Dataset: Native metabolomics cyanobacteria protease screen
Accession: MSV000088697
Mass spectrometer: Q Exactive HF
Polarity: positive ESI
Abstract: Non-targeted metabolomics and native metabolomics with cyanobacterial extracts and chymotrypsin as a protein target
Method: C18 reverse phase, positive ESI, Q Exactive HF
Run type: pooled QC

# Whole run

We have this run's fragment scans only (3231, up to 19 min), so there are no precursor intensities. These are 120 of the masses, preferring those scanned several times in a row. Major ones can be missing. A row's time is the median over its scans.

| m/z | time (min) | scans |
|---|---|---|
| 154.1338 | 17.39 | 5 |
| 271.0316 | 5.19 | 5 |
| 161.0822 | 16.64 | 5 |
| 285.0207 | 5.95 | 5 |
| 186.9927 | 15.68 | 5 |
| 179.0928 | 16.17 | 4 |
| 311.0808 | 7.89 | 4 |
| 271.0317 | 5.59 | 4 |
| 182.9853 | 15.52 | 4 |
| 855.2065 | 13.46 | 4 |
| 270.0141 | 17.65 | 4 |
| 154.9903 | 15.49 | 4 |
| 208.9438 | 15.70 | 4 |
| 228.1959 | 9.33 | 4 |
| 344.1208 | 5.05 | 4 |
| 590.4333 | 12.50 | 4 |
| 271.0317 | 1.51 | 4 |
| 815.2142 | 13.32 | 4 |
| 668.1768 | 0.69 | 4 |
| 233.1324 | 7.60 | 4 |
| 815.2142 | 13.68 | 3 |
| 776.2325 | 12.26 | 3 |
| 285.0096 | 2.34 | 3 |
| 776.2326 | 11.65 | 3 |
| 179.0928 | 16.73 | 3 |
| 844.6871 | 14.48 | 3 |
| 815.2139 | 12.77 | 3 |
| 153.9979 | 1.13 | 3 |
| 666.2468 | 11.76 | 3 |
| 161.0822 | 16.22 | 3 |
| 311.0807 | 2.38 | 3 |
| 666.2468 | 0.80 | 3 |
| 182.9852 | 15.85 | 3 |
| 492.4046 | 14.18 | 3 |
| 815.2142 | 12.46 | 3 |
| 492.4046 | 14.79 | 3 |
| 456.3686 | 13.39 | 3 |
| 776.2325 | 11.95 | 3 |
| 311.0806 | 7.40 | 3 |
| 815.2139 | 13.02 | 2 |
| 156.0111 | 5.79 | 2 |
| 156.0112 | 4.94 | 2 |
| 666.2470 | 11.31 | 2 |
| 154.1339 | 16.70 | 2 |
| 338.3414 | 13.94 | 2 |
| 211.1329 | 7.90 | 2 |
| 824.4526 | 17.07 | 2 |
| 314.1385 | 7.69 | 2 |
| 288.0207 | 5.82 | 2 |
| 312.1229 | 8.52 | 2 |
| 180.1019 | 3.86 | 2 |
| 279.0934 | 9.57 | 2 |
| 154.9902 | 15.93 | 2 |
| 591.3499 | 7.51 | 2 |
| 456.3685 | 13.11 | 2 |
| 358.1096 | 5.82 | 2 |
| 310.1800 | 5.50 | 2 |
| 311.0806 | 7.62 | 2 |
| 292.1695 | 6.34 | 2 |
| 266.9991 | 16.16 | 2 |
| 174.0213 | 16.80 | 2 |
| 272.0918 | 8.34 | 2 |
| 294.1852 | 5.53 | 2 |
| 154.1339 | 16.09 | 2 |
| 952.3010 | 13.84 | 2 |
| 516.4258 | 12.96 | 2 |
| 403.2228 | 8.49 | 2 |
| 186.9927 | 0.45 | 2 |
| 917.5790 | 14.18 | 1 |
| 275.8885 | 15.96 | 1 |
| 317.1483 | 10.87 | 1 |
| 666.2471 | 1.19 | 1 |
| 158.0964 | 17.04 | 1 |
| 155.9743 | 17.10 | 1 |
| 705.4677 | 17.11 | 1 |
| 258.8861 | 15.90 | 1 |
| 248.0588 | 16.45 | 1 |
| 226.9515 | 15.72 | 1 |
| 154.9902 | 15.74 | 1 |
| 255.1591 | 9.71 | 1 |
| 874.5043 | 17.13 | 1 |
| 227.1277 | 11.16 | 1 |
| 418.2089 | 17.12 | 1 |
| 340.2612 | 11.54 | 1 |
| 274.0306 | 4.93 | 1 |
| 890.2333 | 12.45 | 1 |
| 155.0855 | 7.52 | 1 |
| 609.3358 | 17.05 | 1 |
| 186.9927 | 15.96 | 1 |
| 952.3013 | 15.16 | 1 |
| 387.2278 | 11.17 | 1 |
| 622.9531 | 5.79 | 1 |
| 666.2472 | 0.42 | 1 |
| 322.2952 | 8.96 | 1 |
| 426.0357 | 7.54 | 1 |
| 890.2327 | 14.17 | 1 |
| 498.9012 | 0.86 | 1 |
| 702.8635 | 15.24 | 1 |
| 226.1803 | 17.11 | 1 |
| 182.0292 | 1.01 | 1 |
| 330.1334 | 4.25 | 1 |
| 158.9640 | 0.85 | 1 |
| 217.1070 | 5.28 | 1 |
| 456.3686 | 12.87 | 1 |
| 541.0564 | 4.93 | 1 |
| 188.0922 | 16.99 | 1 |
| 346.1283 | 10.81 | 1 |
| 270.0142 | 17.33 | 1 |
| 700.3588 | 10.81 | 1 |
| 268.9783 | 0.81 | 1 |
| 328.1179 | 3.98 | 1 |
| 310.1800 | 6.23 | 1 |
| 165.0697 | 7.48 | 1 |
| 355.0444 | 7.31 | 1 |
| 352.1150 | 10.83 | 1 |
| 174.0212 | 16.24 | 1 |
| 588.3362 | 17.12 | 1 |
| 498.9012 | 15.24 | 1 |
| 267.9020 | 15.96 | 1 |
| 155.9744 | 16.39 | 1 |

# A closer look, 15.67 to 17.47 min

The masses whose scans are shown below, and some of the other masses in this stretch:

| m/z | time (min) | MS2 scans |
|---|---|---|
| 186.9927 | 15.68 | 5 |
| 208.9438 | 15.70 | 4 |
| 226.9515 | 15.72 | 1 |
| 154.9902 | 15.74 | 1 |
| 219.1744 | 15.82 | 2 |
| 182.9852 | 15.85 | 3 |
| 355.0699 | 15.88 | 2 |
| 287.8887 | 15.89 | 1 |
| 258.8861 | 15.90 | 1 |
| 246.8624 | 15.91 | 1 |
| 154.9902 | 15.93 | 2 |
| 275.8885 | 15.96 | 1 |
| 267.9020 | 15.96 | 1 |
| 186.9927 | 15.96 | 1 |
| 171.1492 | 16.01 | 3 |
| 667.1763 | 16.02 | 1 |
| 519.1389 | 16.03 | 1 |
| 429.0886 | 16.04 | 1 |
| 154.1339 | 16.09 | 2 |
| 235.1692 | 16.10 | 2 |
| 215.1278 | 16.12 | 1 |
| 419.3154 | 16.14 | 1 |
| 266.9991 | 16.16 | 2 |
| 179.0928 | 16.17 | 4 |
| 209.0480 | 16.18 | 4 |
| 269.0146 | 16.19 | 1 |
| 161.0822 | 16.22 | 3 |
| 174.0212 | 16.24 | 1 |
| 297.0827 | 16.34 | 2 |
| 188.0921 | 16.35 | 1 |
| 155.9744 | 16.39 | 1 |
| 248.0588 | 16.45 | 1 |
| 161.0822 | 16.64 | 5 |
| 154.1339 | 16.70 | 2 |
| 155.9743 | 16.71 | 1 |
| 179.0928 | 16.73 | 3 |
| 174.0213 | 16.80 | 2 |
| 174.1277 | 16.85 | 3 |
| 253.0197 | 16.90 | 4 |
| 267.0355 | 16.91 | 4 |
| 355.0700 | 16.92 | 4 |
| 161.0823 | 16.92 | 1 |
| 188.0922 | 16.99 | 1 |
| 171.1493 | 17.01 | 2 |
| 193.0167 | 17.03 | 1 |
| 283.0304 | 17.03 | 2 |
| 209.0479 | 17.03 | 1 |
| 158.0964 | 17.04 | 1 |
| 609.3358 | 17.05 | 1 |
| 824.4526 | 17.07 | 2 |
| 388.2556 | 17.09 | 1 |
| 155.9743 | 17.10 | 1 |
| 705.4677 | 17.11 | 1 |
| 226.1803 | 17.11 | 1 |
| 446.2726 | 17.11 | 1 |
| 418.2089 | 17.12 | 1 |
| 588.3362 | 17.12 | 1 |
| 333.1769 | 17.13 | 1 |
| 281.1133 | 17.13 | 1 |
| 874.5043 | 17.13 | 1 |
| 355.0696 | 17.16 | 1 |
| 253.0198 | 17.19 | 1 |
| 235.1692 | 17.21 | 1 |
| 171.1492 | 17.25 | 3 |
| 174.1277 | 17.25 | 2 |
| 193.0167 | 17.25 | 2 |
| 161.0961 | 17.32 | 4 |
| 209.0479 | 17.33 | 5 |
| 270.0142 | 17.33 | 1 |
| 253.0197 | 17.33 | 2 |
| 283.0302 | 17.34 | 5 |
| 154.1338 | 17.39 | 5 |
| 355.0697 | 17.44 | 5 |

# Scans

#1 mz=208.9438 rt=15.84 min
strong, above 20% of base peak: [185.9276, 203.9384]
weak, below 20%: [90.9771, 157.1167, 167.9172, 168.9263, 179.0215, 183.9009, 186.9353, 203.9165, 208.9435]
Reads as inorganic or metal-containing ion. (p = 0.80)

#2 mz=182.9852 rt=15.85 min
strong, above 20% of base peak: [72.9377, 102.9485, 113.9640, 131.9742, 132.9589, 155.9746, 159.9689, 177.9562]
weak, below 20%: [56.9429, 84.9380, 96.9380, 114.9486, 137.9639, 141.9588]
Reads as inorganic or metal-containing ion. (p = 0.80)

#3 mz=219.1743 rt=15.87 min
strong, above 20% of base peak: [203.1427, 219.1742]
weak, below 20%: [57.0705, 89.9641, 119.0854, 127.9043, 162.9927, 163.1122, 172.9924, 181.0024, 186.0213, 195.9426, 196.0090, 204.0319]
Ion formula probably C15H23O+.

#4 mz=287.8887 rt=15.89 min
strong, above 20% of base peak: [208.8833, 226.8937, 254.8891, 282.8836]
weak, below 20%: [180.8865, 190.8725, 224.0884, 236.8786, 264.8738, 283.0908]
Reads as inorganic or metal-containing ion. (p = 0.80)

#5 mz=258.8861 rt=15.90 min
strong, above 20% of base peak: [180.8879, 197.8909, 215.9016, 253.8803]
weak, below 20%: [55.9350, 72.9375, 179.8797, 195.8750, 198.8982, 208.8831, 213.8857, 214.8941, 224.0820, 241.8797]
Reads as inorganic or metal-containing ion. (p = 0.80)

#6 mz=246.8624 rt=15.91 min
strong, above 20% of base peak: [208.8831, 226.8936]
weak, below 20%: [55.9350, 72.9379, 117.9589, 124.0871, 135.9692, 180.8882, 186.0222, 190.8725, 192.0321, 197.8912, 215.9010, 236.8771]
Reads as inorganic or metal-containing ion. (p = 0.80)

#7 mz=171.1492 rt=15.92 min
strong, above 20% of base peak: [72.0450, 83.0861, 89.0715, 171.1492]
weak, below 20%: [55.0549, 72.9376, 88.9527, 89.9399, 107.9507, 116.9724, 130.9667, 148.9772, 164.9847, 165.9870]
C9H19N2O+; most likely C9H18N2O as [M+H]+. No structure assigned. (p = 0.89).
Structure candidates for C9H18N2O [M+H]+, most likely first:
  3-Cyclohexyl-1,1-dimethylurea, CN(C)C(=O)NC1CCCCC1 (0.28)
  other (0.72)
Peaks:
  55.0549: C4H7+
  72.0450: C3H6NO+ loss of C6H13N
  83.0861: C6H11+ loss of C3H8N2O
  89.0715: C3H9N2O+ loss of C6H10
  171.1492: precursor

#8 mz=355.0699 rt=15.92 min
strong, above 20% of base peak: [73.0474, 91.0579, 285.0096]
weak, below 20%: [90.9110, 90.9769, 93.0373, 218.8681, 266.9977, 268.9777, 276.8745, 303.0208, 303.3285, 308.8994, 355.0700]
Reads as siloxane background ion. (p = 0.95)

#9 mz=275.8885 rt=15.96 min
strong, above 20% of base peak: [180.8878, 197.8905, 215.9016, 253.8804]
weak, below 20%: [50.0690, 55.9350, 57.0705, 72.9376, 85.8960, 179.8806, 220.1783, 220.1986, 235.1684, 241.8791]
Reads as inorganic or metal-containing ion. (p = 0.80)

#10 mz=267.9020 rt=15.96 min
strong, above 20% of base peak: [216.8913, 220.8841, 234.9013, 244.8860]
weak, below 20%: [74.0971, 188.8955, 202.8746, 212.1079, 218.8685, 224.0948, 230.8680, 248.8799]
Reads as inorganic or metal-containing ion. (p = 0.80)

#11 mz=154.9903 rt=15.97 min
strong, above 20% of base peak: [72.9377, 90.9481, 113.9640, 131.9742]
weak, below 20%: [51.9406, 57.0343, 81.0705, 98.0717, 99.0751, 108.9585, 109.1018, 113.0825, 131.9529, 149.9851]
Reads as inorganic or metal-containing ion. (p = 0.80)

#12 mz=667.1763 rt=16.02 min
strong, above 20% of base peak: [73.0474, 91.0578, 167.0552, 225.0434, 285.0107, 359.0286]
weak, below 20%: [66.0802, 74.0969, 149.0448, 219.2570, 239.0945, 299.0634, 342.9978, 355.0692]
Reads as siloxane background ion. (p = 0.95)

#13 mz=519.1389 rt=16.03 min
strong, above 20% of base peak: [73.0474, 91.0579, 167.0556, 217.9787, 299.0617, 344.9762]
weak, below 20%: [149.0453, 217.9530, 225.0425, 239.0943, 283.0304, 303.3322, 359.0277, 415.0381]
Reads as siloxane background ion. (p = 0.95)

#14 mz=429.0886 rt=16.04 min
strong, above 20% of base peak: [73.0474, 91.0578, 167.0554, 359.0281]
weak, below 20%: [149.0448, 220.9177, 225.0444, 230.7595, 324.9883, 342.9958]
Reads as siloxane background ion. (p = 0.95)

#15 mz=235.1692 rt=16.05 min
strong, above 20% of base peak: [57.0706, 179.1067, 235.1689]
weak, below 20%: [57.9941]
Tentatively 3,5-Ditert-butyl-4-hydroxybenzaldehyde, CC(C)(C)c1cc(C=O)cc(C(C)(C)C)c1O or a related isomer (C15H22O2, [M+H]+). (p = 0.58).
Structure candidates for C15H22O2 [M+H]+, most likely first:
  3,5-Ditert-butyl-4-hydroxybenzaldehyde, CC(C)(C)c1cc(C=O)cc(C(C)(C)C)c1O (0.48)
  3,5-Di-tert-butylsalicylaldehyde, CC(C)(C)c1cc(C=O)c(O)c(C(C)(C)C)c1 (0.15)
  other (0.37)
Peaks:
  57.0706: C4H9+
  179.1067: C11H15O2+ loss of C4H8
  235.1689: precursor

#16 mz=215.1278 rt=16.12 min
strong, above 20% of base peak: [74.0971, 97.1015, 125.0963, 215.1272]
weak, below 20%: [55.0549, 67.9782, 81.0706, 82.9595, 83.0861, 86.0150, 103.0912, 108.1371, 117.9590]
Ion formula probably C11H19O4+. This spectrum alone may not be enough to confirm it. (p = 0.82).
Structure candidates, most likely first:
  Ethylene azelate, O=C1CCCCCCCC(=O)OCCO1 as [M+H]+ (0.23)
  9-(2-hydroxyethoxy)-9-oxononanoic acid, O=C(O)CCCCCCCC(=O)OCCO as [M+H-H2O]+ (in silico) (0.04)
  other (0.73)
Peaks:
  55.0549: C4H7+
  81.0706: C6H9+
  83.0861: C6H11+
  97.1015: C7H13+
  125.0963: C8H13O+ loss of C3H6O3
  215.1272: precursor

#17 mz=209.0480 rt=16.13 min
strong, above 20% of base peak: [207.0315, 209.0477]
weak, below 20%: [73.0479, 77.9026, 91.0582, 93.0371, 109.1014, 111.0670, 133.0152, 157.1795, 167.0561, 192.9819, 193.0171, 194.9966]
Reads as siloxane background ion. (p = 0.95)

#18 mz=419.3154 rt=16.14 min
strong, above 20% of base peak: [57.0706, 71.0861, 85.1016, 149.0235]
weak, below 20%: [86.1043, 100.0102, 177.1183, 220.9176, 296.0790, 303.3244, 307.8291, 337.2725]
Tentative formulas, best first: C26H43O4+ 0.87. If right, neutral C26H42O4, [M+H]+. Assuming C26H43O4+: peaks explained: 149.0235 C8H5O3+, 85.1016 C6H13+, 71.0861 C5H11+, 57.0706 C4H9+. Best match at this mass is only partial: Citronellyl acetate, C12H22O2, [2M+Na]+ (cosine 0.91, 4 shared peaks).

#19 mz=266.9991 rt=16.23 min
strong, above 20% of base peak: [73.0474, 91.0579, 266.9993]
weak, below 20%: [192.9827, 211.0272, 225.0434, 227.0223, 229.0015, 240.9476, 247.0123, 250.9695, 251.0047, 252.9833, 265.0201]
Reads as metal adduct ion. (p = 0.59)

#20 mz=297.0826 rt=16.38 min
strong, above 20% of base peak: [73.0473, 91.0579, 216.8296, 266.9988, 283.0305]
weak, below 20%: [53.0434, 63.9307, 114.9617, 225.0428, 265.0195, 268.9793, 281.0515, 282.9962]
Likely iron adduct ion: FeC10H25O4S+. (p = 0.68)

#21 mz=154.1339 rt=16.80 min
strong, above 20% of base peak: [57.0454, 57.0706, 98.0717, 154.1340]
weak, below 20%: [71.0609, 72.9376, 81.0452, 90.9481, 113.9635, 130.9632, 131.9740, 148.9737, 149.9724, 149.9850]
C8H16N3+; most likely C8H15N3 as [M+H]+. No structure assigned. (p = 0.87).
Peaks:
  57.0454: C2H5N2+ loss of C6H11N
  57.0706: C4H9+ loss of C4H7N3
  71.0609: C3H7N2+ loss of C5H9N
  81.0452: C4H5N2+ loss of C4H11N
  98.0717: C4H8N3+ loss of C4H8
  154.1340: precursor

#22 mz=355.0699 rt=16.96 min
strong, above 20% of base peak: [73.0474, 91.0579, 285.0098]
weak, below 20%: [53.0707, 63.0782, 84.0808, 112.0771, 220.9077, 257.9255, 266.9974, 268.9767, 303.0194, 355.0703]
Reads as siloxane background ion. (p = 0.95)

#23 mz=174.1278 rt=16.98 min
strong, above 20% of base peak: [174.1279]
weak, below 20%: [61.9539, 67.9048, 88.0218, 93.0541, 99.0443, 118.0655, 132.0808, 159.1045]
[M+H]+ of C12H15N, probably 2,2,4-Trimethyl-1,2-dihydroquinoline, CC1=CC(C)(C)Nc2ccccc21. (p = 0.80).
Structure candidates for C12H15N [M+H]+, most likely first:
  2,2,4-Trimethyl-1,2-dihydroquinoline, CC1=CC(C)(C)Nc2ccccc21 (0.80)
  other (0.20)
Peaks:
  118.0655: C8H8N+ loss of C4H8
  132.0808: C9H10N+ loss of C3H6
  159.1045: C11H13N+•
  174.1279: precursor

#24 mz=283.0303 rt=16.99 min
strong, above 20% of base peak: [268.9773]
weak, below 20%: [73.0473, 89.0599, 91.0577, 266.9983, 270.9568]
Reads as inorganic or metal-containing ion. (p = 0.80)

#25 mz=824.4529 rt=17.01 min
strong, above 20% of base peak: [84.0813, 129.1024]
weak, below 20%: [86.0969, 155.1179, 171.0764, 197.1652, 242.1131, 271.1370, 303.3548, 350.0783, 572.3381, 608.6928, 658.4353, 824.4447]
By mass alone: 171.0764 C7H11N2O3+, 129.1024 C6H13N2O+, 86.0969 C5H12N+, 84.0813 C5H10N+. Commonly read as 84.0813 (lysine or pipecolate immonium), though other structures fit. No confident formula. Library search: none.

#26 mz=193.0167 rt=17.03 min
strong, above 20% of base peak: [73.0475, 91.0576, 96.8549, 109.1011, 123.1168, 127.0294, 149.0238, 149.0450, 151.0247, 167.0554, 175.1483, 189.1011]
Reads as siloxane background ion. (p = 0.95)

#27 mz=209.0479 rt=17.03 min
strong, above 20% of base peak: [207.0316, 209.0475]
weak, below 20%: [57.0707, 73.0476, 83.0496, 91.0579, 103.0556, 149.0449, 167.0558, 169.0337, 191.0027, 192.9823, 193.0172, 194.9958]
Reads as siloxane background ion. (p = 0.95)

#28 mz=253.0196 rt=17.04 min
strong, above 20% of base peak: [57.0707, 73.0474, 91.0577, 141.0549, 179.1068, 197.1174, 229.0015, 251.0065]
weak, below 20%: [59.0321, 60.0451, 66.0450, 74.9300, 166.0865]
Likely iron adduct ion: FeC7H17O4S+. This scan alone may not settle the call. (p = 0.90)

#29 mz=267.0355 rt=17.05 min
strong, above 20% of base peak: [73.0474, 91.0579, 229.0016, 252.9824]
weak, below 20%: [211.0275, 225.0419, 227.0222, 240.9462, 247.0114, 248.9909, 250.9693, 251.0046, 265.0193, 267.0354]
Reads as metal adduct ion. This scan alone may not settle the call. (p = 0.95)

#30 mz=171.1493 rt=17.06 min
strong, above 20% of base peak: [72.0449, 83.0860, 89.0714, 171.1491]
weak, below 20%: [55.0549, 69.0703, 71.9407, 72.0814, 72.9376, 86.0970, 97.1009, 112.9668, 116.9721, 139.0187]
C9H19N2O+; most likely C9H18N2O as [M+H]+. No structure assigned. (p = 0.89).
Structure candidates for C9H18N2O [M+H]+, most likely first:
  3-Cyclohexyl-1,1-dimethylurea, CN(C)C(=O)NC1CCCCC1 (0.28)
  other (0.72)
Peaks:
  55.0549: C4H7+
  72.0449: C3H6NO+ loss of C6H13N
  72.0814: C4H10N+ loss of C5H9NO
  83.0860: C6H11+ loss of C3H8N2O
  86.0970: C5H12N+ loss of C4H7NO
  89.0714: C3H9N2O+ loss of C6H10
  171.1491: precursor

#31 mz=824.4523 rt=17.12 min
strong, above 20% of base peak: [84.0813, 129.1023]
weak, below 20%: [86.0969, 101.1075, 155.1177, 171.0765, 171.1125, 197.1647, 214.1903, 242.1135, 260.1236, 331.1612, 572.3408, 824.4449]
By mass alone: 171.0765 C7H11N2O3+, 101.1075 C5H13N2+, 86.0969 C5H12N+, 84.0813 C5H10N+. Commonly read as 84.0813 (lysine or pipecolate immonium), though other structures fit. No confident formula. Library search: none.

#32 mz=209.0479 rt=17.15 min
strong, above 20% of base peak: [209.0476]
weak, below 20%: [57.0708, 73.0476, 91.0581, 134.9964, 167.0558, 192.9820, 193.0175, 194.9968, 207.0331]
Reads as siloxane background ion. (p = 0.95)

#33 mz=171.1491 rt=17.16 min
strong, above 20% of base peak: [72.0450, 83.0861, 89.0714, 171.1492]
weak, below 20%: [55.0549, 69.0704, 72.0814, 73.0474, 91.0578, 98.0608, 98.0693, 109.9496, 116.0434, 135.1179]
C9H19N2O+; most likely C9H18N2O as [M+H]+. No structure assigned. (p = 0.90).
Structure candidates for C9H18N2O [M+H]+, most likely first:
  3-Cyclohexyl-1,1-dimethylurea, CN(C)C(=O)NC1CCCCC1 (0.28)
  other (0.72)
Peaks:
  55.0549: C4H7+
  72.0450: C3H6NO+ loss of C6H13N
  83.0861: C6H11+ loss of C3H8N2O
  89.0714: C3H9N2O+ loss of C6H10
  171.1492: precursor

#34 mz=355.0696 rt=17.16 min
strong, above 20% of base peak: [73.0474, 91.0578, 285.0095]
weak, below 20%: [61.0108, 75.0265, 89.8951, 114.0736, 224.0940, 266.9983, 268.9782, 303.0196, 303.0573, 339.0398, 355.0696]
Reads as siloxane background ion. (p = 0.95)

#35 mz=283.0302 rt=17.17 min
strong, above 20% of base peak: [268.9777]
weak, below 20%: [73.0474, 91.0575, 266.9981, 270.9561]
Reads as inorganic or metal-containing ion. (p = 0.80)

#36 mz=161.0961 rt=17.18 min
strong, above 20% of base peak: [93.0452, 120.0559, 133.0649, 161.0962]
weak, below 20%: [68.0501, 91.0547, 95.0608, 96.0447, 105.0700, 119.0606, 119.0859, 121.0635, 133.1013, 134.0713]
Ion formula probably C11H13O+. (p = 0.66).
Peaks:
  91.0547: C7H7+ loss of C4H6O
  105.0700: C8H9+ loss of C3H4O
  119.0859: C9H11+ loss of C2H2O
  133.0649: C9H9O+ loss of C2H4
  133.1013: C10H13+ loss of CO
  161.0962: precursor

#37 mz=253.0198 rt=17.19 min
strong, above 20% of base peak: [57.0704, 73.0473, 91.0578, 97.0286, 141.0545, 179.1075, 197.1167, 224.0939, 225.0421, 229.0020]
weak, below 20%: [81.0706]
Likely iron adduct ion: FeC7H17O4S+. This scan alone may not settle the call. (p = 0.90)

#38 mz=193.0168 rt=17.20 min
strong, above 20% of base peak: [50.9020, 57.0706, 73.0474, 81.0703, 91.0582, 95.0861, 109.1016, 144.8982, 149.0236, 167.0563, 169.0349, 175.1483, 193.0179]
Reads as siloxane background ion. This scan alone may not settle the call. (p = 0.93)

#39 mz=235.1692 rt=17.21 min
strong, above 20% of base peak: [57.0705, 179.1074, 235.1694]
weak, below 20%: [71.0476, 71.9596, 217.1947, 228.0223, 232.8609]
Tentatively 3,5-Ditert-butyl-4-hydroxybenzaldehyde, CC(C)(C)c1cc(C=O)cc(C(C)(C)C)c1O (C15H22O2, [M+H]+). (p = 0.53).
Structure candidates for C15H22O2 [M+H]+, most likely first:
  3,5-Ditert-butyl-4-hydroxybenzaldehyde, CC(C)(C)c1cc(C=O)cc(C(C)(C)C)c1O (0.53)
  3,5-Di-tert-butylsalicylaldehyde, CC(C)(C)c1cc(C=O)c(O)c(C(C)(C)C)c1 (0.07)
  2-methyl-1-[3-methyl-4-(2-methylpropoxy)phenyl]propan-1-one, Cc1cc(C(=O)C(C)C)ccc1OCC(C)C (0.07)
  other (0.33)
Peaks:
  57.0705: C4H9+
  179.1074: C11H15O2+ loss of C4H8
  235.1694: precursor

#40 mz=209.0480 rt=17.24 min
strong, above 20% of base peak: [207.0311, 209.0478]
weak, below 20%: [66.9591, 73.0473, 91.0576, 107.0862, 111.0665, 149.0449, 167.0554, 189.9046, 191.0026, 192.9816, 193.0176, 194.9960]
Reads as siloxane background ion. (p = 0.95)

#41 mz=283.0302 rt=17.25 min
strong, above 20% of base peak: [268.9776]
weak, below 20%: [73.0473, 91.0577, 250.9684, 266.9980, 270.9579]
Reads as inorganic or metal-containing ion. (p = 0.80)

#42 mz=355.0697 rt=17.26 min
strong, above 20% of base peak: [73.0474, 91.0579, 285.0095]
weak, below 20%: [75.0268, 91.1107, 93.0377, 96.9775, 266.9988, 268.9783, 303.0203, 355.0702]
Reads as siloxane background ion. (p = 0.95)

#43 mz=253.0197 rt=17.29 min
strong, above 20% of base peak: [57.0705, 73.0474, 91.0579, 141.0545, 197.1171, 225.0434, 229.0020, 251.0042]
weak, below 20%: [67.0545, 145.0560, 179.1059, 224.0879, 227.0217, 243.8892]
Likely iron adduct ion: FeC7H17O4S+. (p = 0.92)

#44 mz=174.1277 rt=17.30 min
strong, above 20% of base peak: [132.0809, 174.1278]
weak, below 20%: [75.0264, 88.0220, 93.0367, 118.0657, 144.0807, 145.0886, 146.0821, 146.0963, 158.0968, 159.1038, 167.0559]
[M+H]+ of C12H15N, probably 2,2,4-Trimethyl-1,2-dihydroquinoline, CC1=CC(C)(C)Nc2ccccc21. (p = 0.82).
Structure candidates for C12H15N [M+H]+, most likely first:
  2,2,4-Trimethyl-1,2-dihydroquinoline, CC1=CC(C)(C)Nc2ccccc21 (0.82)
  other (0.18)
Peaks:
  118.0657: C8H8N+ loss of C4H8
  132.0809: C9H10N+ loss of C3H6
  144.0807: C10H10N+ loss of C2H6
  145.0886: C10H11N+•
  146.0963: C10H12N+ loss of C2H4
  158.0968: C11H12N+ loss of CH4
  159.1038: C11H13N+•
  174.1278: precursor

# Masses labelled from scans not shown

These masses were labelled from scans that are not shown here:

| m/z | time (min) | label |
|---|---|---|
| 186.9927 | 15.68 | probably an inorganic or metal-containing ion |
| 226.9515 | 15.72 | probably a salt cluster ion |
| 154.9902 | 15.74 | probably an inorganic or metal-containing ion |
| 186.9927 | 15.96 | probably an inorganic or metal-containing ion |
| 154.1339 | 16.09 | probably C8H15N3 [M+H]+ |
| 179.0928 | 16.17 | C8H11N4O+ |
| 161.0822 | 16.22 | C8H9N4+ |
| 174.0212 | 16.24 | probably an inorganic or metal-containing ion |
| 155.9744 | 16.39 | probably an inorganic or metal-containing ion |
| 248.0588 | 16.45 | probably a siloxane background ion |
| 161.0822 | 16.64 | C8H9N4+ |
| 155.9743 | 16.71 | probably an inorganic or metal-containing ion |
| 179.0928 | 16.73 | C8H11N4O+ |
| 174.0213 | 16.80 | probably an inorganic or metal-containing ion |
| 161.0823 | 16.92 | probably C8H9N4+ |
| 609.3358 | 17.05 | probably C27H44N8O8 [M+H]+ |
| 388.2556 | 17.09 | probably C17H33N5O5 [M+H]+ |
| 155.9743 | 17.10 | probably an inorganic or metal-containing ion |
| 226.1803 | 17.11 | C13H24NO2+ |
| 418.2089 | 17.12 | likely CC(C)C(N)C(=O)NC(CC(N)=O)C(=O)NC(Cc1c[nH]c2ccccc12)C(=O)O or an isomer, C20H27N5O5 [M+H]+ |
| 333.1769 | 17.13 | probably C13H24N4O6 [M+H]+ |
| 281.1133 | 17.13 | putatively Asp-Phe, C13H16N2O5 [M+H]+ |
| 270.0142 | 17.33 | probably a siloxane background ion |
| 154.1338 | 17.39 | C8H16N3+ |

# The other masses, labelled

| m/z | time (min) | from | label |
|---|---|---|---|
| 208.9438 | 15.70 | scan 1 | probably an inorganic or metal-containing ion |
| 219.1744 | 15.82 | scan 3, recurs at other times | tentatively C15H23O+ (perhaps background, or a peak's tail) |
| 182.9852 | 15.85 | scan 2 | probably an inorganic or metal-containing ion |
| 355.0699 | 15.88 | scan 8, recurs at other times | probably a siloxane background ion (perhaps background, or a peak's tail) |
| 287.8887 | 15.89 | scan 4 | probably an inorganic or metal-containing ion |
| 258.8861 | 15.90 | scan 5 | probably an inorganic or metal-containing ion |
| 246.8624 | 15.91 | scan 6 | probably an inorganic or metal-containing ion |
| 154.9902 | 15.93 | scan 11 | probably an inorganic or metal-containing ion |
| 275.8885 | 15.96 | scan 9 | probably an inorganic or metal-containing ion |
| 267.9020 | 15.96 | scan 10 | probably an inorganic or metal-containing ion |
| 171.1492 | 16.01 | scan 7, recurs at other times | probably C9H18N2O [M+H]+ (perhaps background, or a peak's tail) |
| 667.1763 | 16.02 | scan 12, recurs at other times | probably a siloxane background ion (perhaps background, or a peak's tail) |
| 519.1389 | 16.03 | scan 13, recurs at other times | probably a siloxane background ion (perhaps background, or a peak's tail) |
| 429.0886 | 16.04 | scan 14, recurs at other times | probably a siloxane background ion (perhaps background, or a peak's tail) |
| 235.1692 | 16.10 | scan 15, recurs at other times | tentatively 3,5-Ditert-butyl-4-hydroxybenzaldehyde or an isomer, C15H22O2 [M+H]+, usually a lab contaminant (perhaps background, or a peak's tail) |
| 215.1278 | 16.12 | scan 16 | tentatively C11H19O4+ |
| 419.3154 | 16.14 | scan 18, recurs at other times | not assigned (perhaps background, or a peak's tail) |
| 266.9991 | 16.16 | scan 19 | probably a metal adduct ion |
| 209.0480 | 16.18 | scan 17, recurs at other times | probably a siloxane background ion (perhaps background, or a peak's tail) |
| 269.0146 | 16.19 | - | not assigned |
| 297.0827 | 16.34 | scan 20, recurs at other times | probably an iron adduct ion (perhaps background, or a peak's tail) |
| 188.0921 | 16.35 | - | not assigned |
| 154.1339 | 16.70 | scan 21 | probably C8H15N3 [M+H]+ |
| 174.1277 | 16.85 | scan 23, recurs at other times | likely 2,2,4-Trimethyl-1,2-dihydroquinoline, C12H15N [M+H]+, usually a lab contaminant (perhaps background, or a peak's tail) |
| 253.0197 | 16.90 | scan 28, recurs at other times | probably an iron adduct ion (perhaps background, or a peak's tail) |
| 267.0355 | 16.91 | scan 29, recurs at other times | probably a metal adduct ion (perhaps background, or a peak's tail) |
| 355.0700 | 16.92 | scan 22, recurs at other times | probably a siloxane background ion (perhaps background, or a peak's tail) |
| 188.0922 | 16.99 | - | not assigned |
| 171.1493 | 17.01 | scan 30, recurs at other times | probably C9H18N2O [M+H]+ (perhaps background, or a peak's tail) |
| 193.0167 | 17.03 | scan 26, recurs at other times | probably a siloxane background ion (perhaps background, or a peak's tail) |
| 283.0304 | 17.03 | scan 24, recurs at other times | probably an inorganic or metal-containing ion (perhaps background, or a peak's tail) |
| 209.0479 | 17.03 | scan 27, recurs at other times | probably a siloxane background ion (perhaps background, or a peak's tail) |
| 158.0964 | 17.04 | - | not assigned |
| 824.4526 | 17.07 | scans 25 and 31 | not assigned |
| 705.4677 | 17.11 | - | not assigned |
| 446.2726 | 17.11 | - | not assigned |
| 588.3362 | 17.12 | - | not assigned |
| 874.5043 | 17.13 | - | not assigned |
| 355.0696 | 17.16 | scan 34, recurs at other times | probably a siloxane background ion (perhaps background, or a peak's tail) |
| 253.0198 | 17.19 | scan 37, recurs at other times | probably an iron adduct ion (perhaps background, or a peak's tail) |
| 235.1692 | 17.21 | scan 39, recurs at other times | tentatively 3,5-Ditert-butyl-4-hydroxybenzaldehyde, C15H22O2 [M+H]+, usually a lab contaminant (perhaps background, or a peak's tail) |
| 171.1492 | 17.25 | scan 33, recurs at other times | probably C9H18N2O [M+H]+ (perhaps background, or a peak's tail) |
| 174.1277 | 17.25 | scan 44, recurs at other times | likely 2,2,4-Trimethyl-1,2-dihydroquinoline, C12H15N [M+H]+, usually a lab contaminant (perhaps background, or a peak's tail) |
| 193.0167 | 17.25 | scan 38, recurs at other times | probably a siloxane background ion (perhaps background, or a peak's tail) |
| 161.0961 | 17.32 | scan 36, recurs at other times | tentatively C11H13O+ (perhaps background, or a peak's tail) |
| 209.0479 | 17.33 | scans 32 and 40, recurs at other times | probably a siloxane background ion (perhaps background, or a peak's tail) |
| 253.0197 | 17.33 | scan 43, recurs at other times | probably an iron adduct ion (perhaps background, or a peak's tail) |
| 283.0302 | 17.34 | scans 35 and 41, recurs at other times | probably an inorganic or metal-containing ion (perhaps background, or a peak's tail) |
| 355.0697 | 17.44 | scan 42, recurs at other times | probably a siloxane background ion (perhaps background, or a peak's tail) |